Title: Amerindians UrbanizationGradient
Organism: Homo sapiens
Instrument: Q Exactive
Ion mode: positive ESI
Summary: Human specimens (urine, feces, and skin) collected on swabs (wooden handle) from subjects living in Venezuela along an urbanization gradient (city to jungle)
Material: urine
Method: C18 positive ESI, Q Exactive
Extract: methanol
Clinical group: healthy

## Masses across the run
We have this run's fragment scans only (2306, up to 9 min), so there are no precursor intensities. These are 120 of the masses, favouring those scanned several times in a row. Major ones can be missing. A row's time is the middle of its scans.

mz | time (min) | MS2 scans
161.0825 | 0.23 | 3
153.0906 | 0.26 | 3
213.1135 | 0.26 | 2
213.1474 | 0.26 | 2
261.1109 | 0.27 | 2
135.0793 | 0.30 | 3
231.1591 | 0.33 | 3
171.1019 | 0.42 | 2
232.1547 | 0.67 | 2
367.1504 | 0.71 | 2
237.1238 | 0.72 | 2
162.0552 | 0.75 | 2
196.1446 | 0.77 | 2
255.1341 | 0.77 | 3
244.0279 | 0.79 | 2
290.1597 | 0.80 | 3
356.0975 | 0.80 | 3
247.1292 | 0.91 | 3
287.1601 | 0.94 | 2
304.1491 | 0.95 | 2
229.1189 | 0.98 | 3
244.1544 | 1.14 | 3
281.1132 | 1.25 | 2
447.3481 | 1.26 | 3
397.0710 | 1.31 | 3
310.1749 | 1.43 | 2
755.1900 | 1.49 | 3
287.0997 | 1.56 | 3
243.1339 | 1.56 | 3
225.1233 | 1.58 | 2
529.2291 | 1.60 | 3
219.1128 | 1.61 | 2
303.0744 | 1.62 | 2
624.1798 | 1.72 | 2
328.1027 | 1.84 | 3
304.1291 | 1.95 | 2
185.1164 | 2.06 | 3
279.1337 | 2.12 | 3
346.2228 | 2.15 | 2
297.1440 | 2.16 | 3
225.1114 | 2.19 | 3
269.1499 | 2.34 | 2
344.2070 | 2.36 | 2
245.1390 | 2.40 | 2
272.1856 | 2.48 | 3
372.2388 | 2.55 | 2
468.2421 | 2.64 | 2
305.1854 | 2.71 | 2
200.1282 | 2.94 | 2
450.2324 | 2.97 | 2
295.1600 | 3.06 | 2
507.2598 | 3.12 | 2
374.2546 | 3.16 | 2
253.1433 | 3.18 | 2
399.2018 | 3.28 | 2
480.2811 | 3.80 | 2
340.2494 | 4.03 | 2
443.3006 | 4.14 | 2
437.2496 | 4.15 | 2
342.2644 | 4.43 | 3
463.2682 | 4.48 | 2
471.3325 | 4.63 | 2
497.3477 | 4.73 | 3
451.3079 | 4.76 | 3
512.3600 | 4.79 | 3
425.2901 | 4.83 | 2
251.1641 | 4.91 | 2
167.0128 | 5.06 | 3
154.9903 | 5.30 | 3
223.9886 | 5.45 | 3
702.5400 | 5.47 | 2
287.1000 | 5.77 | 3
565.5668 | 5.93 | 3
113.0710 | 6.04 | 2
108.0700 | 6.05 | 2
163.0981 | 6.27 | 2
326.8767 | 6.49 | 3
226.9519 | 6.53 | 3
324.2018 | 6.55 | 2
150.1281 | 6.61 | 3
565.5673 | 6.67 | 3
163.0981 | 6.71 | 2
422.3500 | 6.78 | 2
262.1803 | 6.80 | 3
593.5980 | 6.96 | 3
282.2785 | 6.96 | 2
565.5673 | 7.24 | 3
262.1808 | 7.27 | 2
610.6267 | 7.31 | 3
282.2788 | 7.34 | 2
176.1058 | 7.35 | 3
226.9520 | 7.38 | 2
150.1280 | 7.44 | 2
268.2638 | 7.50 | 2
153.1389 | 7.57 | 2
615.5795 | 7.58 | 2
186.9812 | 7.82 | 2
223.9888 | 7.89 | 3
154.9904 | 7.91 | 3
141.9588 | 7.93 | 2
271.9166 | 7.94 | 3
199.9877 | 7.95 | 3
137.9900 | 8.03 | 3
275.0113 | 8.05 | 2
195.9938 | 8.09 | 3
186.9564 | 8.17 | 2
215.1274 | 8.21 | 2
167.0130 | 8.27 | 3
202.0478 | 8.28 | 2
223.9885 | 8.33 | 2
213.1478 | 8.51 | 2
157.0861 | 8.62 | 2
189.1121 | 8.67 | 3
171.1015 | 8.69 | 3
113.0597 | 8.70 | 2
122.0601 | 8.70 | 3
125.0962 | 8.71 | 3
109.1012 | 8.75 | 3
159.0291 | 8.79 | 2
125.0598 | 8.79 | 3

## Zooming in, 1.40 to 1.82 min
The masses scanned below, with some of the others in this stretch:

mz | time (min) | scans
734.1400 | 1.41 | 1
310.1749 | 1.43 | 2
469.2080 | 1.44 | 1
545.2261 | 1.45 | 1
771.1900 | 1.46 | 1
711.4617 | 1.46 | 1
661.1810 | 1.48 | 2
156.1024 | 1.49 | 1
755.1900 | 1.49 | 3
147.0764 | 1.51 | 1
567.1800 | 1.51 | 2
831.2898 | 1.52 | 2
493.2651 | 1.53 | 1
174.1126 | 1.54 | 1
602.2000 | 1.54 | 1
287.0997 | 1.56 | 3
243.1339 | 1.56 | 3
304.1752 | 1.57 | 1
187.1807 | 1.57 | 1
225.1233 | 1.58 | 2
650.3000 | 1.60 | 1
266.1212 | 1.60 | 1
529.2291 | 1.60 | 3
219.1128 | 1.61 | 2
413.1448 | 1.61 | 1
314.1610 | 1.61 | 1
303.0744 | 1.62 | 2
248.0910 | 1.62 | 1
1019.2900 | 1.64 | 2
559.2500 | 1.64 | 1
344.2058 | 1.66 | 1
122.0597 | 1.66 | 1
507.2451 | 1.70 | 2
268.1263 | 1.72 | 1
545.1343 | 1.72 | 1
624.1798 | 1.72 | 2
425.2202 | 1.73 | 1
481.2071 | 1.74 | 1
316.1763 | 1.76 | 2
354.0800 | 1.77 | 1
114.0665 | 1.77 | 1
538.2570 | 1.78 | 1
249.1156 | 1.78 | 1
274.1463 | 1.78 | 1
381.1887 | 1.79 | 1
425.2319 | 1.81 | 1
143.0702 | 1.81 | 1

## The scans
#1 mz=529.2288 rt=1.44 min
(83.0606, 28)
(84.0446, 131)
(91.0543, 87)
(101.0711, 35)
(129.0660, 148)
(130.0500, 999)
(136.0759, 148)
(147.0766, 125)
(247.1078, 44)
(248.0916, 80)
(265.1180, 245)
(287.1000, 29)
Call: The ion is C26H33N4O8+. Likely class: Carboxylic acids and derivatives.
Peak formulas, by exact mass:
- 265.1180 = C13H17N2O4+
- 248.0916 = C13H14NO4+
- 247.1078 = C13H15N2O3+
- 147.0766 = C5H11N2O3+
- 136.0759 = C8H10NO+
- 130.0500 = C5H8NO3+
- 129.0660 = C5H9N2O2+
- 91.0543 = C7H7+
- 84.0446 = C4H6NO+

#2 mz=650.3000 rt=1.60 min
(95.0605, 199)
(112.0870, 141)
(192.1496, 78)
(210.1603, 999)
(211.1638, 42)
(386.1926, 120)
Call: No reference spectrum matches. Tentative formulas, best first: C25H44N7O13+, score 0.09. Low-mass fragments fit 112.0870 C5H10N3+, 95.0605 C5H7N2+.

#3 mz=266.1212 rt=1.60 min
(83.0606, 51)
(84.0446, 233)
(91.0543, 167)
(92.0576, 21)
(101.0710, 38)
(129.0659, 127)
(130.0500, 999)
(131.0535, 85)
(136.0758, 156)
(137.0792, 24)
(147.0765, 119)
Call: Likely Phenylacetylglutamine, NC(=O)CCC(NC(=O)Cc1ccccc1)C(=O)O (C13H16N2O4, [M+H]+). Likely class: Carboxylic acids and derivatives. What was isolated is the M+1 isotope of that ion.

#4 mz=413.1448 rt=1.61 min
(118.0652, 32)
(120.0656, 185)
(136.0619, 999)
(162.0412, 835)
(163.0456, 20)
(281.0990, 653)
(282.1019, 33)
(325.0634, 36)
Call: Likely N6-Threonylcarbamoyladenosine, CC(O)C(NC(=O)Nc1ncnc2c1ncn2C1OC(CO)C(O)C1O)C(=O)O (C15H20N6O8, [M+H]+). Likely class: Purine nucleosides.
Peak formulas, by exact mass:
- 281.0990 = C10H13N6O4+
- 162.0412 = C6H4N5O+
- 136.0619 = C5H6N5+ protonated adenine
- 120.0656 = C4H10NO3+
Chance of each structure for C15H20N6O8 [M+H]+:
- N6-Threonylcarbamoyladenosine, CC(O)C(NC(=O)Nc1ncnc2c1ncn2C1OC(CO)C(O)C1O)C(=O)O: 0.76
- none of these: 0.24

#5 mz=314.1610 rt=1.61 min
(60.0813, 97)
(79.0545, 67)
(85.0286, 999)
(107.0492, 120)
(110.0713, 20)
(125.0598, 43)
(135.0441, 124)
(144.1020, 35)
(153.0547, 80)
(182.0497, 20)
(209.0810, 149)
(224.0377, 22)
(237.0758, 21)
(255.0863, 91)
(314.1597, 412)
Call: The ion is C15H24NO6+. Likely class: Fatty Acyls.
Peak formulas, by exact mass:
- 314.1597 = C15H24NO6+ (precursor)
- 255.0863 = C12H15O6+ (loss of C3H9N)
- 209.0810 = C11H13O4+
- 153.0547 = C8H9O3+
- 135.0441 = C8H7O2+
- 125.0598 = C7H9O2+
- 107.0492 = C7H7O+
- 85.0286 = C4H5O2+
- 79.0545 = C6H7+
- 60.0813 = C3H10N+

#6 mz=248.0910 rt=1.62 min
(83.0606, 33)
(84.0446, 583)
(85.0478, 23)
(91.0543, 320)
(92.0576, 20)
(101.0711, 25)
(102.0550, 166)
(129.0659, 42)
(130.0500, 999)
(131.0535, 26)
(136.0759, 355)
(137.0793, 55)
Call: Tentatively N-Phenylacetylglutamic acid, O=C(O)CCC(NC(=O)Cc1ccccc1)C(=O)O or a related isomer (C13H15NO5, [M+H-H2O]+). Likely class: Carboxylic acids and derivatives.
Peak formulas, by exact mass:
- 136.0759 = C8H10NO+
- 130.0500 = C5H8NO3+
- 102.0550 = C4H8NO2+
- 91.0543 = C7H7+
- 84.0446 = C4H6NO+
Chance of each structure for C13H15NO5 [M+H-H2O]+:
- N-Phenylacetylglutamic acid, O=C(O)CCC(NC(=O)Cc1ccccc1)C(=O)O: 0.45
- none of these: 0.55

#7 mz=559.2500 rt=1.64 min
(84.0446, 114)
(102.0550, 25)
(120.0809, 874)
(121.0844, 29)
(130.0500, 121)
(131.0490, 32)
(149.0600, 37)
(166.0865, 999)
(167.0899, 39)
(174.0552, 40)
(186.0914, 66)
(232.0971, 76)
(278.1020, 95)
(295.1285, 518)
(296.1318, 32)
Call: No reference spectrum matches. Formula: undetermined. Low-mass fragments fit 130.0500 C5H8NO3+, 120.0809 C8H10N+, 84.0446 C4H6NO+. Possible markers: 120.0809 (phenylalanine immonium).

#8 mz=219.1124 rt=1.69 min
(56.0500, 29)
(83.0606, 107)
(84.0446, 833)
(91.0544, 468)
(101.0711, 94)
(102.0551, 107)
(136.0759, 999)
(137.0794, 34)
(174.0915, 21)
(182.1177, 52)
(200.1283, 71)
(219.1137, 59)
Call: Likely formula C12H14N2O2 ([M+H]+, ion C12H15N2O2+).
Peak formulas, by exact mass:
- 219.1137 = C12H15N2O2+ (precursor)
- 136.0759 = C8H10NO+ (loss of C4H5NO)
- 102.0551 = C4H8NO2+
- 101.0711 = C4H9N2O+
- 91.0544 = C7H7+
- 84.0446 = C4H6NO+
- 83.0606 = C4H7N2+

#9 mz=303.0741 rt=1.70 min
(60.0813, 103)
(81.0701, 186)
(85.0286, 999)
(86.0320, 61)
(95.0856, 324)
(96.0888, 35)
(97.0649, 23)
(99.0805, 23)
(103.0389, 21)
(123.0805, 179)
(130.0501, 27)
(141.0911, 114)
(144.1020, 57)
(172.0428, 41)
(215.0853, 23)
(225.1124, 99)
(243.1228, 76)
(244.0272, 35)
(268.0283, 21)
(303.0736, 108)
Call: Likely Phenylacetylglutamine, NC(=O)CCC(NC(=O)Cc1ccccc1)C(=O)O (C13H16N2O4, [M+K]+). Likely class: Carboxylic acids and derivatives. This ion alone may not settle the call.
Peak formulas, by exact mass:
- 303.0736 = C13H16KN2O4+ (precursor)
- 144.1020 = C7H14NO2+
- 141.0911 = C8H13O2+
- 123.0805 = C8H11O+
- 95.0856 = C7H11+
- 85.0286 = C4H5O2+
- 81.0701 = C6H9+
- 60.0813 = C3H10N+

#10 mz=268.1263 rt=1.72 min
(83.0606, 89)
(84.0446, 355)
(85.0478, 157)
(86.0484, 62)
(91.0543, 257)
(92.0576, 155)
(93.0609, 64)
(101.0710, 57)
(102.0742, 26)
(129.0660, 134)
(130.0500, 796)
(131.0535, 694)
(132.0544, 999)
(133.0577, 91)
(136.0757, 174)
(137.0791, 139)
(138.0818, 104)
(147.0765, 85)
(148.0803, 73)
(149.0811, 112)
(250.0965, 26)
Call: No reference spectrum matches. Formula: undetermined. Low-mass fragments fit 147.0765 C5H11N2O3+, 130.0500 C5H8NO3+, 129.0660 C5H9N2O2+, 101.0710 C4H9N2O+, 84.0446 C4H6NO+, 83.0606 C4H7N2+. Possible markers: 84.0446 (glutamate or glutamine fragment).

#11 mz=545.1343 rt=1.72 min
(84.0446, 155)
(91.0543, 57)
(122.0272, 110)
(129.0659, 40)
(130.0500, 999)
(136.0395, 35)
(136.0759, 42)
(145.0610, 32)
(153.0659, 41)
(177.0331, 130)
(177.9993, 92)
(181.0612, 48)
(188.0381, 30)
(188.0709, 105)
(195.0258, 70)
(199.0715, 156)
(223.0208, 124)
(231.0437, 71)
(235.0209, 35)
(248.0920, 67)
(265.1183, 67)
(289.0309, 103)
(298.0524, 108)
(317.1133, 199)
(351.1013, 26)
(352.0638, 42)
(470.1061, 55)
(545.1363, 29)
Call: Likely formula C21H28N4O9S2 ([M+H]+, ion C21H29N4O9S2+). Likely class: Carboxylic acids and derivatives.
Peak formulas, by exact mass:
- 545.1363 = C21H29N4O9S2+ (precursor)
- 470.1061 = C19H24N3O7S2+ (loss of C2H5NO2)
- 265.1183 = C13H17N2O4+
- 248.0920 = C13H14NO4+
- 199.0715 = C8H11N2O4+
- 188.0709 = C11H10NO2+
- 181.0612 = C8H9N2O3+
- 153.0659 = C7H9N2O2+
- 136.0759 = C8H10NO+
- 130.0500 = C5H8NO3+
- 122.0272 = C3H8NO2S+
- 91.0543 = C7H7+
- 84.0446 = C4H6NO+
Chance of each structure for C21H28N4O9S2 [M+H]+:
- NC(CSSCC(NC(=O)CCC(NC(=O)Cc1ccccc1)C(=O)O)C(=O)NCC(=O)O)C(=O)O (in silico): 0.20
- none of these: 0.80

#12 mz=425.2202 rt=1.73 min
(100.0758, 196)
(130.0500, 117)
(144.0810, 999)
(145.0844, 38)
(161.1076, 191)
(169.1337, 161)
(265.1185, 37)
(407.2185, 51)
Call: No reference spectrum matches. Formula: undetermined. Low-mass fragments fit 161.1076 C10H13N2+, 144.0810 C10H10N+, 130.0500 C5H8NO3+.

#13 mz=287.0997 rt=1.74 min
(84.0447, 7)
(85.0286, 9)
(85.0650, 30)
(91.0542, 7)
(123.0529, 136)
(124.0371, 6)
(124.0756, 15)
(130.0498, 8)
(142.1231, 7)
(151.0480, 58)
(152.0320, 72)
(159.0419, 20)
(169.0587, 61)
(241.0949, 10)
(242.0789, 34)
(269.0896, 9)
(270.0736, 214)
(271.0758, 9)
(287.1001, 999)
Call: Appears at about the same time as scan 9, and together they fit one molecule, C13H16N2O4, as [M+K]+ there and [M+Na]+ here. [M+Na]+ of Phenylacetylglutamine (C13H16N2O4); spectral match. NC(=O)CCC(NC(=O)Cc1ccccc1)C(=O)O. Class: Carboxylic acids and derivatives.
Peak formulas, by exact mass:
- 287.1001 = C13H16N2NaO4+ (precursor)
- 270.0736 = C13H13NNaO4+ (loss of NH3)
- 169.0587 = C5H10N2NaO3+
- 152.0320 = C5H7NNaO3+
- 151.0480 = C5H8N2NaO2+
- 123.0529 = C4H8N2NaO+

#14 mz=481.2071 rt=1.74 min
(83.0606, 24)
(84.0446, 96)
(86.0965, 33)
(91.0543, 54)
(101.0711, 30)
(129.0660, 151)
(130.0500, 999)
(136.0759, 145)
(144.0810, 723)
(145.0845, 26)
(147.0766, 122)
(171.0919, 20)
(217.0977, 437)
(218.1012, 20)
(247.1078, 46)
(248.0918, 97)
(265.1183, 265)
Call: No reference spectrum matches. Formula: undetermined. Low-mass fragments fit 147.0766 C5H11N2O3+, 144.0810 C10H10N+, 130.0500 C5H8NO3+, 129.0660 C5H9N2O2+, 91.0543 C7H7+, 84.0446 C4H6NO+.

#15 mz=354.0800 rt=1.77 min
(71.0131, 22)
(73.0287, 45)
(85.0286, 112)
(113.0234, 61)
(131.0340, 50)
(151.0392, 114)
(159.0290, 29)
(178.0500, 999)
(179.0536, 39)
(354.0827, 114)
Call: Likely formula C15H15NO9 ([M+H]+, ion C15H16NO9+). Likely class: Organooxygen compounds.
Peak formulas, by exact mass:
- 354.0827 = C15H16NO9+ (precursor)
- 178.0500 = C9H8NO3+
- 151.0392 = C8H7O3+
- 131.0340 = C5H7O4+
- 113.0234 = C5H5O3+
- 85.0286 = C4H5O2+
- 73.0287 = C3H5O2+

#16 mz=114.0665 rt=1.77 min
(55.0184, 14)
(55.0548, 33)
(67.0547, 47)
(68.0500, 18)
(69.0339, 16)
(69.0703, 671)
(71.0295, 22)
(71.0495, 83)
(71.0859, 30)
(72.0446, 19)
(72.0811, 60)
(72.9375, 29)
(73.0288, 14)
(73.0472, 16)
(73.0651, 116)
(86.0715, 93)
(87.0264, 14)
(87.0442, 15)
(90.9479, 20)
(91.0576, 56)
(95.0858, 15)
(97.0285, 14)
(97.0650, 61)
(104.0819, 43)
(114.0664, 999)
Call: Tentative composition C4H8N3O+. The call may need more than this one scan.

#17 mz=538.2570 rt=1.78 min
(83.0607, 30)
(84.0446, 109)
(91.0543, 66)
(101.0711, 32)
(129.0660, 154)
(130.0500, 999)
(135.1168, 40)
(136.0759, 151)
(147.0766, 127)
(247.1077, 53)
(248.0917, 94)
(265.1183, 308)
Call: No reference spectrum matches. Formula: undetermined. Low-mass fragments fit 147.0766 C5H11N2O3+, 130.0500 C5H8NO3+, 129.0660 C5H9N2O2+, 91.0543 C7H7+, 84.0446 C4H6NO+.

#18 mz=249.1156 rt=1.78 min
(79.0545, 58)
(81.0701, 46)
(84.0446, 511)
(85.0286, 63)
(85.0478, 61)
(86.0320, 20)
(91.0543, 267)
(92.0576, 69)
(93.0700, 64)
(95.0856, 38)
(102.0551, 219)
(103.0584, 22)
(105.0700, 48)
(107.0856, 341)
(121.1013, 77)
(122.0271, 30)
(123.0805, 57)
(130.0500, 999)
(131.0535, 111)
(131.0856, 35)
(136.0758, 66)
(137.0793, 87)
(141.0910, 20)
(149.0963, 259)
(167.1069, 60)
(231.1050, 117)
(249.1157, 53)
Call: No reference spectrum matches. Formula: undetermined. Mass differences fit H2O to 231.1050. Low-mass fragments fit 121.1013 C9H13+, 107.0856 C8H11+, 93.0700 C7H9+, 91.0543 C7H7+, 85.0286 C4H5O2+, 79.0545 C6H7+. Possible markers: 91.0543 (benzyl or tropylium).

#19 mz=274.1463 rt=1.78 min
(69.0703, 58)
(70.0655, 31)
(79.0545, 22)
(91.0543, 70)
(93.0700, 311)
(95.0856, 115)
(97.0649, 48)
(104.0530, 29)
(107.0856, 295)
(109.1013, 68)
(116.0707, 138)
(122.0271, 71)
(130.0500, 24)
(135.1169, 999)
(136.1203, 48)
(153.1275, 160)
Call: Likely formula C13H23NO3S ([M+H]+, ion C13H24NO3S+).
Peak formulas, by exact mass:
- 153.1275 = C10H17O+
- 135.1169 = C10H15+
- 122.0271 = C3H8NO2S+
- 116.0707 = C5H10NO2+
- 109.1013 = C8H13+
- 107.0856 = C8H11+
- 97.0649 = C6H9O+
- 95.0856 = C7H11+
- 93.0700 = C7H9+
- 91.0543 = C7H7+
- 69.0703 = C5H9+
Chance of each structure for C13H23NO3S [M+H]+:
- CC1(O)CC2C(CC1SCC(N)C(=O)O)C2(C)C: 0.06
- CC1CCC(C(C)(C)SCC(N)C(=O)O)C(=O)C1: 0.05
- none of these: 0.89

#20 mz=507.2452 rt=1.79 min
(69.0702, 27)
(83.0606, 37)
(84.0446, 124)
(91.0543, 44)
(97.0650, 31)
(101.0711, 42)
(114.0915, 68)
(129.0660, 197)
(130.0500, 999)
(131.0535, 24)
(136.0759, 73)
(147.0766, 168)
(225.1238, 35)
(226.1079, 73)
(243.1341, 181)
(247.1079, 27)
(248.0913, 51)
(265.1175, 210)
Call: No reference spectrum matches. Tentative formulas, best first: C24H35N4O8+, score 0.10. Low-mass fragments fit 147.0766 C5H11N2O3+, 130.0500 C5H8NO3+, 129.0660 C5H9N2O2+, 114.0915 C6H12NO+, 84.0446 C4H6NO+.

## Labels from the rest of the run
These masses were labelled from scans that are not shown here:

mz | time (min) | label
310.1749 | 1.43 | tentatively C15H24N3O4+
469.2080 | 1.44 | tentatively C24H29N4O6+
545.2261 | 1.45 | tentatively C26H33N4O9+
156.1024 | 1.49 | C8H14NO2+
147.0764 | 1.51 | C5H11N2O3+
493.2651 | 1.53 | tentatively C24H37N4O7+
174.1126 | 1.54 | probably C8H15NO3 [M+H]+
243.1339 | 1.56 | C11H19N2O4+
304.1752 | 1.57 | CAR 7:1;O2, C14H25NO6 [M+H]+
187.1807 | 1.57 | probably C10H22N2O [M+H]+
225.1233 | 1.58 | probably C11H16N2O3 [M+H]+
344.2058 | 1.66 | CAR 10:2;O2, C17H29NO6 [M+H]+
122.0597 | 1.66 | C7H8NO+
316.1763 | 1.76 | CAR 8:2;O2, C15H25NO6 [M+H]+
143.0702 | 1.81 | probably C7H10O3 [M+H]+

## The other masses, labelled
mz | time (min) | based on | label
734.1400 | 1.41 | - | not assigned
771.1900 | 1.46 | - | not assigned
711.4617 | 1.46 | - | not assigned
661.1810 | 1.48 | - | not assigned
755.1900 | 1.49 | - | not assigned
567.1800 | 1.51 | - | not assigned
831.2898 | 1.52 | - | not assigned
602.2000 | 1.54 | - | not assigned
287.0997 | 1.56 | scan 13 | putatively Phenylacetylglutamine, C13H16N2O4 [M+Na]+
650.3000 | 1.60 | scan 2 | not assigned
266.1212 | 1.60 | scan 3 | perhaps an isotope peak of C13H17N2O4+
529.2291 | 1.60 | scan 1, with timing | probably [2M+H]+ of the molecule that gives 287.0997 (putatively Phenylacetylglutamine)
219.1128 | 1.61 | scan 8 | probably C12H14N2O2 [M+H]+
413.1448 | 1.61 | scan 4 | likely N6-Threonylcarbamoyladenosine, C15H20N6O8 [M+H]+
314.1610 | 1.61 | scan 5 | C15H24NO6+
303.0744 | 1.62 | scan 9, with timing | probably [M+K]+ of the molecule that gives 287.0997 (putatively Phenylacetylglutamine)
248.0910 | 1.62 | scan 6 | tentatively N-Phenylacetylglutamic acid or an isomer, C13H15NO5 [M+H-H2O]+
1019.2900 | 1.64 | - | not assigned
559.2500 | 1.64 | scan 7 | not assigned
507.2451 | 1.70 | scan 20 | not assigned
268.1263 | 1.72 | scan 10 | not assigned
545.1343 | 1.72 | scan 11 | probably C21H28N4O9S2 [M+H]+
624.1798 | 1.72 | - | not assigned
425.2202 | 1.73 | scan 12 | not assigned
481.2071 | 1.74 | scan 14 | not assigned
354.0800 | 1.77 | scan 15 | probably C15H15NO9 [M+H]+
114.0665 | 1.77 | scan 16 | tentatively C4H8N3O+
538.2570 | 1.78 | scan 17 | not assigned
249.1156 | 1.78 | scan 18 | not assigned
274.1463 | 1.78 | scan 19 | probably C13H23NO3S [M+H]+
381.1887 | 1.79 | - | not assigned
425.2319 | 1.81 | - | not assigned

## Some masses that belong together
- At 1.56 min, 3 masses probably come from one molecule, putatively Phenylacetylglutamine (C13H16N2O4): 287.0997 [M+Na]+, 303.0744 [M+K]+ and 529.2291 [2M+H]+.